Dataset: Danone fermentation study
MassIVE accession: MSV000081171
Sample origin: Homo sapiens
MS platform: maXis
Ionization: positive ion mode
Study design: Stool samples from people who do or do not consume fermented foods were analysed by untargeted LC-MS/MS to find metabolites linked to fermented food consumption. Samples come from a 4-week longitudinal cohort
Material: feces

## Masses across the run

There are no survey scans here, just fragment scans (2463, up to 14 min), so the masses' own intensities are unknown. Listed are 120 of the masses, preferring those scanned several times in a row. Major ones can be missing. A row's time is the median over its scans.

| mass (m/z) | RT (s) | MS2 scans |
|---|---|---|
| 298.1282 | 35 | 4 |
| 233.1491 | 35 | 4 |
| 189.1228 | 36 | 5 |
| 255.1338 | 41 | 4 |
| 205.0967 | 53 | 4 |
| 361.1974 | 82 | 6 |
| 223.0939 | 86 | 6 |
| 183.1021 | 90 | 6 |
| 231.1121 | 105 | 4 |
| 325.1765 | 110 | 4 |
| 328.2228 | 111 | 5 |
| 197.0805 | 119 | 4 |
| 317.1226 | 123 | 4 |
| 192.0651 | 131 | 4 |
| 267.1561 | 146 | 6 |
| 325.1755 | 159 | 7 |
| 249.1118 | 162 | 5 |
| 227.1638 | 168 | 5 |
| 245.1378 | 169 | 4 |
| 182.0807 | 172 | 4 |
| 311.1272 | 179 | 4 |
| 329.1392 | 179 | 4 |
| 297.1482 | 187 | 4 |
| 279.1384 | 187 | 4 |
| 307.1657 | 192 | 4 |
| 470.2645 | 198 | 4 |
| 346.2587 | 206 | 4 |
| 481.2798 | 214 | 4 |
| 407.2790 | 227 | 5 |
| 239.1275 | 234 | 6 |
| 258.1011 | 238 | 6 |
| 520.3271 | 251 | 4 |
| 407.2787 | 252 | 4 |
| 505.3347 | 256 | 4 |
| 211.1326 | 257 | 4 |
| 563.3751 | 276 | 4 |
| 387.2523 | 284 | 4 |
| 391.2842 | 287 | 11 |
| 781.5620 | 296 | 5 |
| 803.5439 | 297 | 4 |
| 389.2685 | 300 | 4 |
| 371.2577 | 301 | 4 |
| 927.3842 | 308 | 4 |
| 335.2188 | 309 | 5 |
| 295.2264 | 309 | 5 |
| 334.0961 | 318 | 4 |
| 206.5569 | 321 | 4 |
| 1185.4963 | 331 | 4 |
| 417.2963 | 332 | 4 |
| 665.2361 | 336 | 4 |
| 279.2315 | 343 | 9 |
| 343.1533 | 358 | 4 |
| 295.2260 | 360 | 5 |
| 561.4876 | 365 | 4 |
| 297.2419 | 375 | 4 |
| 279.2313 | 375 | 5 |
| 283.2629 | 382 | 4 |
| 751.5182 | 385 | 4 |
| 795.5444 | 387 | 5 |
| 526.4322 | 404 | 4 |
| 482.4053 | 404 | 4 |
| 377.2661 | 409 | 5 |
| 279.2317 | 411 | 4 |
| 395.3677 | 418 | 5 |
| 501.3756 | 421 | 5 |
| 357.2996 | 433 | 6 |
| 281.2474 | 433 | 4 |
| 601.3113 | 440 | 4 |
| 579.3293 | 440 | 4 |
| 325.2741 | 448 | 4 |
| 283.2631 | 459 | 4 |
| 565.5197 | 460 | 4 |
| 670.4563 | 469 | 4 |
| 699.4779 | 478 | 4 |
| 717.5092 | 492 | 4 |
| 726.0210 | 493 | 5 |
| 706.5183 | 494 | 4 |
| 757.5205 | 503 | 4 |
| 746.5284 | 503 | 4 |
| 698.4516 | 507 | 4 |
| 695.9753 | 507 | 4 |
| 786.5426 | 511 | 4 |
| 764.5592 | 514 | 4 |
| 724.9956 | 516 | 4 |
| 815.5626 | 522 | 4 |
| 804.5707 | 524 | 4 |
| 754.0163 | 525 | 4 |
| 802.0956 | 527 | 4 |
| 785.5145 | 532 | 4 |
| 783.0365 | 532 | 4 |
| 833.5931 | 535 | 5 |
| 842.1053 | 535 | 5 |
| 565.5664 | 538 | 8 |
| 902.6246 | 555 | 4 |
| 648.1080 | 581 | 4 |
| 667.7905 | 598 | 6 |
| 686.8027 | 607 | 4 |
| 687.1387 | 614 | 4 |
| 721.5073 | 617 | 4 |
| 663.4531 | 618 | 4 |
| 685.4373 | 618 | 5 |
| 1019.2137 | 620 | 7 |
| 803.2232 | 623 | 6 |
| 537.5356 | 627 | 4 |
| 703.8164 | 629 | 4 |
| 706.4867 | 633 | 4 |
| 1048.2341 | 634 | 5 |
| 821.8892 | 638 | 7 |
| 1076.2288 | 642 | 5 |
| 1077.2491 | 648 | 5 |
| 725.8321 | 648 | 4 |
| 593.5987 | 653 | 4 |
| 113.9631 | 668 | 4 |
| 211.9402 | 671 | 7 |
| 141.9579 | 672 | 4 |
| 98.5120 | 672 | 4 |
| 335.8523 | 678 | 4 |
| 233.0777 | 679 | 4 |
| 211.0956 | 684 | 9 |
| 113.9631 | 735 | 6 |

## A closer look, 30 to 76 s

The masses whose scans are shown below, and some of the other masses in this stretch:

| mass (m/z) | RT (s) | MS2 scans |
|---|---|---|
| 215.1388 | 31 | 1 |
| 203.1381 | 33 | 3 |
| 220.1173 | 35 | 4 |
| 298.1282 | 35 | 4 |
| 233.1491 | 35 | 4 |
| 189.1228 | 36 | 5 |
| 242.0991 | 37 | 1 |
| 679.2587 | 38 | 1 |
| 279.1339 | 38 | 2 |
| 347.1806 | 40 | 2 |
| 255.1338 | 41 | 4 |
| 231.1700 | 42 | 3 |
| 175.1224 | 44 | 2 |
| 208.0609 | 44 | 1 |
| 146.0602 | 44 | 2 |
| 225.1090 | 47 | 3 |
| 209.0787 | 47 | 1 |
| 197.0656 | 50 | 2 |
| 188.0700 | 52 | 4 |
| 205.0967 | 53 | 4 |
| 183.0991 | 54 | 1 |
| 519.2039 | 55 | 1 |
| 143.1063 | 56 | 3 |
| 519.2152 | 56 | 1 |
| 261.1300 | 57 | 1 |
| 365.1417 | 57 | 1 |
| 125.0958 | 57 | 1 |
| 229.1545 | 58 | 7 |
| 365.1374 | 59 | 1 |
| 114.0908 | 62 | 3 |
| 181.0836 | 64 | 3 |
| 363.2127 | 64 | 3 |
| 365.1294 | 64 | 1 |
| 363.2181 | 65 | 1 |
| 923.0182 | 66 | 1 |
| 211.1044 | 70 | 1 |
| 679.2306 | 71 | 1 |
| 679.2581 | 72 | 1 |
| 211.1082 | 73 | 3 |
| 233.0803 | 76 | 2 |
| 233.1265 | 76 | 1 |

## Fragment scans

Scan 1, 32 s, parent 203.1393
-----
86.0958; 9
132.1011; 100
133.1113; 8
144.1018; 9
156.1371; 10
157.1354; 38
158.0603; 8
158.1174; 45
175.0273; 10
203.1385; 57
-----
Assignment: C9H19N2O3+; most likely C9H18N2O3 as [M+H]+. No structure assigned. Class: Carboxylic acids and derivatives.
Ranked candidates for C9H18N2O3 [M+H]+:
Ala-Leu, CC(C)CC(NC(=O)C(C)N)C(=O)O (0.26)
Ala-Ile, CCC(C)C(NC(=O)C(C)N)C(=O)O (0.15)
not listed (0.59)
Peak formulas, by exact mass:
203.1385 C9H19N2O3+ (precursor)
158.1174 C8H16NO2+ loss of CH3NO
144.1018 C7H14NO2+ loss of C2H5NO
132.1011 C6H14NO2+ loss of C3H5NO
86.0958 C5H12N+

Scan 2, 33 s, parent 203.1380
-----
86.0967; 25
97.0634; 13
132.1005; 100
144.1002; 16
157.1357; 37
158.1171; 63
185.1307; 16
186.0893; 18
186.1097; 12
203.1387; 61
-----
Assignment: Ion formula probably C9H19N2O3+. Class: Carboxylic acids and derivatives.
Ranked candidates for C9H18N2O3 [M+H]+:
Ala-Leu, CC(C)CC(NC(=O)C(C)N)C(=O)O (0.22)
Ala-Ile, CCC(C)C(NC(=O)C(C)N)C(=O)O (0.07)
not listed (0.71)
Peak formulas, by exact mass:
203.1387 C9H19N2O3+ (precursor)
158.1171 C8H16NO2+ loss of CH3NO
132.1005 C6H14NO2+ loss of C3H5NO
86.0967 C5H12N+

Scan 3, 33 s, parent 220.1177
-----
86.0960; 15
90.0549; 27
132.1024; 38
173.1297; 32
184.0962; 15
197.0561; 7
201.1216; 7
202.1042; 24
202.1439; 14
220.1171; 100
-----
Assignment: Tentatively pantothenic acid, CC(C)(CO)C(O)C(=O)NCCC(=O)O (C9H17NO5, [M+H]+).

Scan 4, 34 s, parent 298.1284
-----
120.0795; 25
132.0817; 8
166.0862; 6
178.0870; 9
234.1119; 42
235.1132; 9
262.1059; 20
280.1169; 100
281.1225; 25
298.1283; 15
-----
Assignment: Ion formula C14H20NO6+; adduct and structure open. A better scan would help confirm this.
Peak formulas, by exact mass:
298.1283 C14H20NO6+ (precursor)
280.1169 C14H18NO5+ loss of H2O
262.1059 C14H16NO4+ loss of 2 H2O
234.1119 C13H16NO3+ loss of CH2O2 + H2O
166.0862 C9H12NO2+
120.0795 C8H10N+

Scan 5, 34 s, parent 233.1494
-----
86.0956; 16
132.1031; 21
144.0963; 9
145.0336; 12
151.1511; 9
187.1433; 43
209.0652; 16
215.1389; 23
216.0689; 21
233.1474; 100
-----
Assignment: C10H21N2O4+; most likely C10H20N2O4 as [M+H]+. No structure assigned.

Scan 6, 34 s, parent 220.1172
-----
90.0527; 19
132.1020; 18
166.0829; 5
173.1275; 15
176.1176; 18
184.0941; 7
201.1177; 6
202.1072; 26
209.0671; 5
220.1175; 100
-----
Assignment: Ion formula C9H18NO5+; adduct and structure open.

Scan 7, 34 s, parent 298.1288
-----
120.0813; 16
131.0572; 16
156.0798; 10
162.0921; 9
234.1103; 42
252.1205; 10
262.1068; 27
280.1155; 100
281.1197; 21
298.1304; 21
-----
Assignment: Ion formula C14H20NO6+; adduct and structure open. A better scan would help confirm this.

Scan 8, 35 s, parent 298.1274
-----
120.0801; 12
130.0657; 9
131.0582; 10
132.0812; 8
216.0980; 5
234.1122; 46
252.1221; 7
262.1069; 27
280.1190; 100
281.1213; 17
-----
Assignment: Ion formula C14H20NO6+; adduct and structure open. A better scan would help confirm this.

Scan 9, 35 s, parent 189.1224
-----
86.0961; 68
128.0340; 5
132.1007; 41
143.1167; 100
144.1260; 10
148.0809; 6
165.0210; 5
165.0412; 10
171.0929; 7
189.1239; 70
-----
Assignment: [M+H]+ of C8H16N2O3; a weak lead is Gly-Leu, CC(C)CC(NC(=O)CN)C(=O)O or something close to it. Class: Carboxylic acids and derivatives.
Peak formulas, by exact mass:
189.1239 C8H17N2O3+ (precursor)
143.1167 C7H15N2O+ loss of CH2O2
132.1007 C6H14NO2+ loss of C2H3NO
86.0961 C5H12N+

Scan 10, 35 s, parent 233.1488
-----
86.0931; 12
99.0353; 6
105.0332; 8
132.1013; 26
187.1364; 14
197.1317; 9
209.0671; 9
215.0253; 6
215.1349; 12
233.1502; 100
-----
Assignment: Ion formula probably C10H21N2O4+.

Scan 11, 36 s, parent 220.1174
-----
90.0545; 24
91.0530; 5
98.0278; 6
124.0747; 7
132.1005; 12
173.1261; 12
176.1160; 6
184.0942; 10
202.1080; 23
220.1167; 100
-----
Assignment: C9H18NO5+; most likely C9H17NO5 as [M+H]+. No structure assigned.

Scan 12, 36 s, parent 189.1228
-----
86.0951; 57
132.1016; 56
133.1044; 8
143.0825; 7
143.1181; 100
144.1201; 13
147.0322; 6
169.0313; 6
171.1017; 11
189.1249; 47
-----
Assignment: Likely Gly-Leu, CC(C)CC(NC(=O)CN)C(=O)O or a close isomer (C8H16N2O3, [M+H]+). A better scan would help confirm this.
Peak formulas, by exact mass:
189.1249 C8H17N2O3+ (precursor)
143.1181 C7H15N2O+ loss of CH2O2
132.1016 C6H14NO2+ loss of C2H3NO

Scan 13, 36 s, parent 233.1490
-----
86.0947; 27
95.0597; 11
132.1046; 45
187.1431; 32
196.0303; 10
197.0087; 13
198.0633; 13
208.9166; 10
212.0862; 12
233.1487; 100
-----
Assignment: Ion formula C10H21N2O4+; adduct and structure open.

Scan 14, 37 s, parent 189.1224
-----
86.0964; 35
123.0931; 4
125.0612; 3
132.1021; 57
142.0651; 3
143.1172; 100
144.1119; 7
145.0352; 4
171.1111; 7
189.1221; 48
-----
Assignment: Ion formula C8H17N2O3+; adduct and structure open. Class: Carboxylic acids and derivatives. A better scan would help confirm this.
Peak formulas, by exact mass:
189.1221 C8H17N2O3+ (precursor)
143.1172 C7H15N2O+ loss of CH2O2
132.1021 C6H14NO2+ loss of C2H3NO
86.0964 C5H12N+

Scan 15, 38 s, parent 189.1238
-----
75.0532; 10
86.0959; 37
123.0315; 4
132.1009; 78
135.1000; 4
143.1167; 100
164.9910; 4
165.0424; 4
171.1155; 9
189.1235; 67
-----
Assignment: Ion formula C8H17N2O3+; adduct and structure open. Class: Carboxylic acids and derivatives. A better scan would help confirm this.
Peak formulas, by exact mass:
189.1235 C8H17N2O3+ (precursor)
143.1167 C7H15N2O+ loss of CH2O2
132.1009 C6H14NO2+ loss of C2H3NO
86.0959 C5H12N+

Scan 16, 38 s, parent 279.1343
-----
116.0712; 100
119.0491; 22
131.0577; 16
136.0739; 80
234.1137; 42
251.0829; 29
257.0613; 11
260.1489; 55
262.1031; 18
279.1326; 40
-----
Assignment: Likely tyrosyl-proline, NC(Cc1ccc(O)cc1)C(=O)N1CCCC1C(=O)O or a close isomer (C14H18N2O4, [M+H]+).

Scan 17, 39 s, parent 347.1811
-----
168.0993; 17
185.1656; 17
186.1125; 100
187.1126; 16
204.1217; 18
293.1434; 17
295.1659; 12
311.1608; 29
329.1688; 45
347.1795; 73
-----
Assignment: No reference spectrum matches. Candidate ion formulas, none certain: C15H27N2O7+, score 0.77. If right, neutral C15H26N2O7, [M+H]+. If C15H27N2O7+: assigned ions: 329.1688 C15H25N2O6+, 311.1608 C15H23N2O5+, 204.1217 C9H18NO4+, 186.1125 C9H16NO3+. Mass differences fit H2O to 329.1688.

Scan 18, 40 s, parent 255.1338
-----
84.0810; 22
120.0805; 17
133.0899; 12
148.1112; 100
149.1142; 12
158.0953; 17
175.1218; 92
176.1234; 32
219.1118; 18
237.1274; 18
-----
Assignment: [M+H]+ of C12H18N2O4, probably pyrraline, NC(CCCCn1c(C=O)ccc1CO)C(=O)O.
Ranked candidates for C12H18N2O4 [M+H]+:
pyrraline, NC(CCCCn1c(C=O)ccc1CO)C(=O)O (0.82)
not listed (0.18)
Peak formulas, by exact mass:
219.1118 C12H15N2O2+ loss of 2 H2O
175.1218 C11H15N2+ loss of CH4O4
158.0953 C11H12N+
148.1112 C10H14N+
120.0805 C8H10N+
84.0810 C5H10N+

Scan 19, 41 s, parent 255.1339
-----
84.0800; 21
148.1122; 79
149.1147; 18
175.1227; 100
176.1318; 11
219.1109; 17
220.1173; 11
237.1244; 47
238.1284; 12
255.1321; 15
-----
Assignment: [M+H]+ of C12H18N2O4, probably pyrraline, NC(CCCCn1c(C=O)ccc1CO)C(=O)O. A better scan would help confirm this.
Ranked candidates for C12H18N2O4 [M+H]+:
pyrraline, NC(CCCCn1c(C=O)ccc1CO)C(=O)O (0.74)
not listed (0.26)
Peak formulas, by exact mass:
255.1321 C12H19N2O4+ (precursor)
175.1227 C11H15N2+ loss of CH4O4
148.1122 C10H14N+
84.0800 C5H10N+

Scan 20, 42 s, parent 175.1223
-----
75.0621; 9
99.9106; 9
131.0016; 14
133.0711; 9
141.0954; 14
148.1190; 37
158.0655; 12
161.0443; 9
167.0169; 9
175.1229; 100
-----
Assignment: Ion formula probably C11H15N2+. Possibly formed in the source.

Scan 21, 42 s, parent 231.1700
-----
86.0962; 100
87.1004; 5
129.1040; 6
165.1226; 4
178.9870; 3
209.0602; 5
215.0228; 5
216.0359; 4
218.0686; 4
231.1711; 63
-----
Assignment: C11H23N2O3+; most likely C11H22N2O3 as [M+H]+. No structure assigned.
Peak formulas, by exact mass:
231.1711 C11H23N2O3+ (precursor)
86.0962 C5H12N+

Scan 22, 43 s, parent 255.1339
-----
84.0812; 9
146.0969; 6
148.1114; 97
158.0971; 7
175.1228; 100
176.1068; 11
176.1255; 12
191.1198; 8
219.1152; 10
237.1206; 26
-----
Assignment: [M+H]+ of C12H18N2O4, probably pyrraline, NC(CCCCn1c(C=O)ccc1CO)C(=O)O. A better scan would help confirm this.
Ranked candidates for C12H18N2O4 [M+H]+:
pyrraline, NC(CCCCn1c(C=O)ccc1CO)C(=O)O (0.74)
not listed (0.26)
Peak formulas, by exact mass:
176.1068 C11H14NO+ loss of CH5NO3
175.1228 C11H15N2+ loss of CH4O4
148.1114 C10H14N+
146.0969 C10H12N+
84.0812 C5H10N+

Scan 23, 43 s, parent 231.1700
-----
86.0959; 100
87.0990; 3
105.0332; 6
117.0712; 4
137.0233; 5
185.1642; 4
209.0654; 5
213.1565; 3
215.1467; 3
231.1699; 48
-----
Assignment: Likely ValylIsoleucine, CCC(C)C(NC(=O)C(N)C(C)C)C(=O)O or a close isomer (C11H22N2O3, [M+H]+). A better scan would help confirm this.
Peak formulas, by exact mass:
231.1699 C11H23N2O3+ (precursor)
105.0332 C7H5O+
86.0959 C5H12N+

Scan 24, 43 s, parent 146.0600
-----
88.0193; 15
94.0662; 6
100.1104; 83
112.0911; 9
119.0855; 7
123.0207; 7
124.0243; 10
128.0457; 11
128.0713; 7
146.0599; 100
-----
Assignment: Ion formula probably C9H8NO+.

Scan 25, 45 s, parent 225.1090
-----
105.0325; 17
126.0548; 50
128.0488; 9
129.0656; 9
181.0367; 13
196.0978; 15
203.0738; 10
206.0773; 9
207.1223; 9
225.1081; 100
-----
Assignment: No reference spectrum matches. Formula: undetermined. Fragments with one fitting formula: 128.0488 C9H6N+.

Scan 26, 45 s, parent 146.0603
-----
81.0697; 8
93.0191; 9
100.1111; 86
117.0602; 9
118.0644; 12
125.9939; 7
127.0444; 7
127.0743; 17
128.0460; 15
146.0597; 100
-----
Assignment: Ion formula probably C9H8NO+. A better scan would help confirm this.

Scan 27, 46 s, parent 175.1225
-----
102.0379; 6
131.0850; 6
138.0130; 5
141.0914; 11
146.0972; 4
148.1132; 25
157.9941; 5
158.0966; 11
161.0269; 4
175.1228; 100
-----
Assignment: Ion formula C11H15N2+; adduct and structure open. Possibly formed in the source.

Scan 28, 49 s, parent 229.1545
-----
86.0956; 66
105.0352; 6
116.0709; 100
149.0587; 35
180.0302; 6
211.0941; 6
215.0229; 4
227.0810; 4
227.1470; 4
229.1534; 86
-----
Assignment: [M+H]+ of C11H20N2O3; a weak lead is H-Ile-Pro-OH, CCC(C)C(N)C(=O)N1CCCC1C(=O)O or something close to it.
Ranked candidates for C11H20N2O3 [M+H]+:
H-Ile-Pro-OH, CCC(C)C(N)C(=O)N1CCCC1C(=O)O (0.23)
Leucylproline, CC(C)CC(N)C(=O)N1CCCC1C(=O)O (0.12)
not listed (0.65)
Peak formulas, by exact mass:
229.1534 C11H21N2O3+ (precursor)
116.0709 C5H10NO2+
86.0956 C5H12N+

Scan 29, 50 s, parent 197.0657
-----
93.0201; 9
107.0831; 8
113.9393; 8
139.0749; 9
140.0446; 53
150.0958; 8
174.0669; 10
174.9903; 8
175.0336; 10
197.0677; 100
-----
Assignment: Ion formula C7H9N4O3+; adduct and structure open. A better scan would help confirm this.

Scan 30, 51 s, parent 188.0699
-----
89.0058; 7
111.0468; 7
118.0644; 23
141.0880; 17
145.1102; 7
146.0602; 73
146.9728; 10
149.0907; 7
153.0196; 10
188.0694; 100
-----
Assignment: Ion formula C11H10NO2+; adduct and structure open.
Peak formulas, by exact mass:
188.0694 C11H10NO2+ (precursor)
146.0602 C9H8NO+ loss of C2H2O
118.0644 C8H8N+ loss of C3H2O2

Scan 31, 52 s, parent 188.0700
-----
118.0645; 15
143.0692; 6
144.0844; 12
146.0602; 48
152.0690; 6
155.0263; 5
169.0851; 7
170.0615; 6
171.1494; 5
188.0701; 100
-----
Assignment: Ion formula C11H10NO2+; adduct and structure open.
Peak formulas, by exact mass:
188.0701 C11H10NO2+ (precursor)
146.0602 C9H8NO+ loss of C2H2O
118.0645 C8H8N+ loss of C3H2O2

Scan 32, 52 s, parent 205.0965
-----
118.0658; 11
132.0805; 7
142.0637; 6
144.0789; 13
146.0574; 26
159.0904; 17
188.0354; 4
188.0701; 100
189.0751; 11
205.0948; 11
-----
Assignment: [M+H]+ of C11H12N2O2, probably Tryptophan, NC(Cc1c[nH]c2ccccc12)C(=O)O. A better scan would help confirm this.
Ranked candidates for C11H12N2O2 [M+H]+:
Tryptophan, NC(Cc1c[nH]c2ccccc12)C(=O)O (0.87)
not listed (0.13)
Peak formulas, by exact mass:
205.0948 C11H13N2O2+ (precursor)
188.0701 C11H10NO2+ loss of NH3
159.0904 C10H11N2+ tryptophan immonium
142.0637 C10H8N+ loss of CH5NO2
132.0805 C9H10N+ (*Cc1c[nH]c2ccccc12)

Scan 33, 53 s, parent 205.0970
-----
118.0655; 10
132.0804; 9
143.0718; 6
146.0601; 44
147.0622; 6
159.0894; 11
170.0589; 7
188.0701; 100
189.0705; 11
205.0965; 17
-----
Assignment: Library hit: Tryptophan; C11H12N2O2; [M+H]+; NC(Cc1c[nH]c2ccccc12)C(=O)O. Alternative with the same formula: O=C(O)CNCc1c[nH]c2ccccc12.
Peak formulas, by exact mass:
205.0965 C11H13N2O2+ (precursor)
188.0701 C11H10NO2+ loss of NH3
170.0589 C11H8NO+ loss of H2O + NH3
146.0601 C9H8NO+ loss of C2H5NO
132.0804 C9H10N+ loss of C2H3NO2
118.0655 C8H8N+ loss of C3H5NO2

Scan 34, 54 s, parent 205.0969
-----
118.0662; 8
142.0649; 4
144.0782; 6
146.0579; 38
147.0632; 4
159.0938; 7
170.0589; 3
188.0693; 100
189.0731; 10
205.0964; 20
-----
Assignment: [M+H]+, C11H12N2O2, NC(Cc1c[nH]c2ccccc12)C(=O)O, Tryptophan [level 2] The spectrum does not separate it from O=C(O)CNCc1c[nH]c2ccccc12.
Peak formulas, by exact mass:
205.0964 C11H13N2O2+ (precursor)
188.0693 C11H10NO2+ loss of NH3
170.0589 C11H8NO+ loss of H2O + NH3
142.0649 C10H8N+ loss of CH5NO2

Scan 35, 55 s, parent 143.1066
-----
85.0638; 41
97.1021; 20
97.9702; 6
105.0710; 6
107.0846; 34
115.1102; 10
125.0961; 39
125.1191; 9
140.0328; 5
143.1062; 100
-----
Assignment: C8H15O2+; most likely C8H14O2 as [M+H]+. No structure assigned. A better scan would help confirm this.
Ranked candidates for C8H14O2 [M+H]+:
gamma-Octanolactone, CCCCC1CCC(=O)O1 (0.11)
4,6-dimethyloxepan-2-one, CC1COC(=O)CC(C)C1 (0.04)
2,2,5,5-tetramethyloxolan-3-one, CC1(C)CC(=O)C(C)(C)O1 (0.03)
4-hydroxy-6-methylhept-3-en-2-one, CC(=O)C=C(O)CC(C)C (0.03)
not listed (0.79)
Peak formulas, by exact mass:
143.1062 C8H15O2+ (precursor)
125.0961 C8H13O+ loss of H2O
107.0846 C8H11+ loss of 2 H2O
85.0638 C5H9O+ loss of C3H6O

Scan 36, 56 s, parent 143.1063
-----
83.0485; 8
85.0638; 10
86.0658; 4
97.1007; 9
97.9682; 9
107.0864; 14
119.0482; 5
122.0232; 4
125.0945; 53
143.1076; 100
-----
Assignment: Ion formula C8H15O2+; adduct and structure open. A better scan would help confirm this.

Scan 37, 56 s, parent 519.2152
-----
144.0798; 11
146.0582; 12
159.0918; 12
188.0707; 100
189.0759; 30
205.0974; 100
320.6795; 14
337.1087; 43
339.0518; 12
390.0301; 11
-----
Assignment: Ion formula probably C29H32ClN4O3+.
Peak formulas, by exact mass:
339.0518 C18H12ClN2O3+
337.1087 C20H18ClN2O+
188.0707 C11H10NO2+
159.0918 C10H11N2+
146.0582 C7H6N4+•
144.0798 C10H10N+

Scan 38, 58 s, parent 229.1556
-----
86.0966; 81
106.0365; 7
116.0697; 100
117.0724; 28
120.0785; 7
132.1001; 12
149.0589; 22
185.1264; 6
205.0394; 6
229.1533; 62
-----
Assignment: C11H21N2O3+; most likely C11H20N2O3 as [M+H]+. No structure assigned. Class: Carboxylic acids and derivatives. A better scan would help confirm this.
Ranked candidates for C11H20N2O3 [M+H]+:
H-Ile-Pro-OH, CCC(C)C(N)C(=O)N1CCCC1C(=O)O (0.17)
Leucylproline, CC(C)CC(N)C(=O)N1CCCC1C(=O)O (0.13)
not listed (0.70)
Peak formulas, by exact mass:
229.1533 C11H21N2O3+ (precursor)
116.0697 C5H10NO2+
86.0966 C5H12N+

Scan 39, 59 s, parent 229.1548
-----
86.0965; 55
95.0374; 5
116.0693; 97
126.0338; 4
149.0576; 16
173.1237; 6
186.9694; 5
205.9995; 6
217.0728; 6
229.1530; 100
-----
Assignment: C11H21N2O3+; most likely C11H20N2O3 as [M+H]+. No structure assigned.
Ranked candidates for C11H20N2O3 [M+H]+:
H-Ile-Pro-OH, CCC(C)C(N)C(=O)N1CCCC1C(=O)O (0.21)
Leucylproline, CC(C)CC(N)C(=O)N1CCCC1C(=O)O (0.07)
not listed (0.72)
Peak formulas, by exact mass:
229.1530 C11H21N2O3+ (precursor)
116.0693 C5H10NO2+
86.0965 C5H12N+

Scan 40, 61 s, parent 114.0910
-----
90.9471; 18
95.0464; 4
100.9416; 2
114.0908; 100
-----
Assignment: Ion formula C6H12NO+; adduct and structure open. A better scan would help confirm this.

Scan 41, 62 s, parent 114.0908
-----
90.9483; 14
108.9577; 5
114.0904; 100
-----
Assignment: Ion formula C6H12NO+; adduct and structure open. A better scan would help confirm this.

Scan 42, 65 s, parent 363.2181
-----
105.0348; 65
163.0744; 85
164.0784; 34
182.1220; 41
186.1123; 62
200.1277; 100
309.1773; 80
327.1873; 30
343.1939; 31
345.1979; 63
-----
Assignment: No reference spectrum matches. Formula: undetermined.

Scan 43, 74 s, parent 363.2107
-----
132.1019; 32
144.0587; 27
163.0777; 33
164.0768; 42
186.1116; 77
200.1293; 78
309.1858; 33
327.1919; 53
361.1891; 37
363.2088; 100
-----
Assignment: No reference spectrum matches. Formula: undetermined. Fragments with one fitting formula: 132.1019 C6H14NO2+.

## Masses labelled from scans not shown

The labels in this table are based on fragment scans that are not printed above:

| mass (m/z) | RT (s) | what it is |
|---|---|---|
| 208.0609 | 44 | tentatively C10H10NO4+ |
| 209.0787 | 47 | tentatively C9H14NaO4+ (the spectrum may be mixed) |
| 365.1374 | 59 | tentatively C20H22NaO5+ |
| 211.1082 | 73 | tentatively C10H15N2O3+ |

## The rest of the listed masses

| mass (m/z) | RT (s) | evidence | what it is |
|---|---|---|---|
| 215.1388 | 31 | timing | probably [M+H-H2O]+ of the molecule that gives 233.1491 (C10H20N2O4) |
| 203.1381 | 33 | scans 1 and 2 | probably C9H18N2O3 [M+H]+ |
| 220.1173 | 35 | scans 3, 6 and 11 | tentatively pantothenic acid, C9H17NO5 [M+H]+ |
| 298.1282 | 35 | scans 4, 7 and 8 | probably C14H20NO6+ |
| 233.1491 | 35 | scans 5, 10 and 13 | probably C10H20N2O4 [M+H]+ |
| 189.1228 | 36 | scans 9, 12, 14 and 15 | likely Gly-Leu or an isomer, C8H16N2O3 [M+H]+ |
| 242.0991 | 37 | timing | probably [M+Na]+ of the molecule that gives 220.1173 (tentatively pantothenic acid) |
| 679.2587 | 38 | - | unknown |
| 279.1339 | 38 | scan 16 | likely tyrosyl-proline or an isomer, C14H18N2O4 [M+H]+ |
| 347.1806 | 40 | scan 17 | unknown |
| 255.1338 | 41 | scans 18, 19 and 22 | likely pyrraline, C12H18N2O4 [M+H]+ |
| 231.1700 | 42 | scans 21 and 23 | likely ValylIsoleucine or an isomer, C11H22N2O3 [M+H]+ |
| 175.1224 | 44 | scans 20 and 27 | tentatively C11H15N2+ |
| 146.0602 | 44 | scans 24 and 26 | tentatively C9H8NO+ |
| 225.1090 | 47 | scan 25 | unknown |
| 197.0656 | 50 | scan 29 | probably C7H9N4O3+ |
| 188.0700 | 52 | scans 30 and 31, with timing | probably [M+H-NH3]+ of the molecule that gives 205.0967 (likely Tryptophan) |
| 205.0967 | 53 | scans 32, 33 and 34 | likely Tryptophan, C11H12N2O2 [M+H]+ |
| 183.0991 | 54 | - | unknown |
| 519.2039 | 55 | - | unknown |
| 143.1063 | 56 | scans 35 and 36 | probably C8H14O2 [M+H]+ |
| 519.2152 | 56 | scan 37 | tentatively C29H32ClN4O3+ |
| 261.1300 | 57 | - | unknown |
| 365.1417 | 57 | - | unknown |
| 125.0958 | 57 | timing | probably [M+H-H2O]+ of the molecule that gives 143.1063 (C8H14O2) |
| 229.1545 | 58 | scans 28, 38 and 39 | tentatively H-Ile-Pro-OH or an isomer, C11H20N2O3 [M+H]+ |
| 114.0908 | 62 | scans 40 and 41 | probably C6H12NO+ |
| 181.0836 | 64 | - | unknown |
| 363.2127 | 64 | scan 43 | unknown |
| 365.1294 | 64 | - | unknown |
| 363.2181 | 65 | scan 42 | unknown |
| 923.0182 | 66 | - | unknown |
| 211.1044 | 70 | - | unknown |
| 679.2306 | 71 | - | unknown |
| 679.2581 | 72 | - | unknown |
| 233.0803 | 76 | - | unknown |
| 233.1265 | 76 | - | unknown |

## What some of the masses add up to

- At 35 s, 2 masses probably come from one molecule, tentatively pantothenic acid (C9H17NO5): 220.1173 [M+H]+ and 242.0991 [M+Na]+.
- At 35 s, 2 masses probably come from one molecule, C10H20N2O4: 233.1491 [M+H]+ and 215.1388 [M+H-H2O]+.
- At 53 s, 2 masses probably come from one molecule, likely Tryptophan (C11H12N2O2): 205.0967 [M+H]+ and 188.0700 [M+H-NH3]+.
- At 56 s, 2 masses probably come from one molecule, C8H14O2: 143.1063 [M+H]+ and 125.0958 [M+H-H2O]+.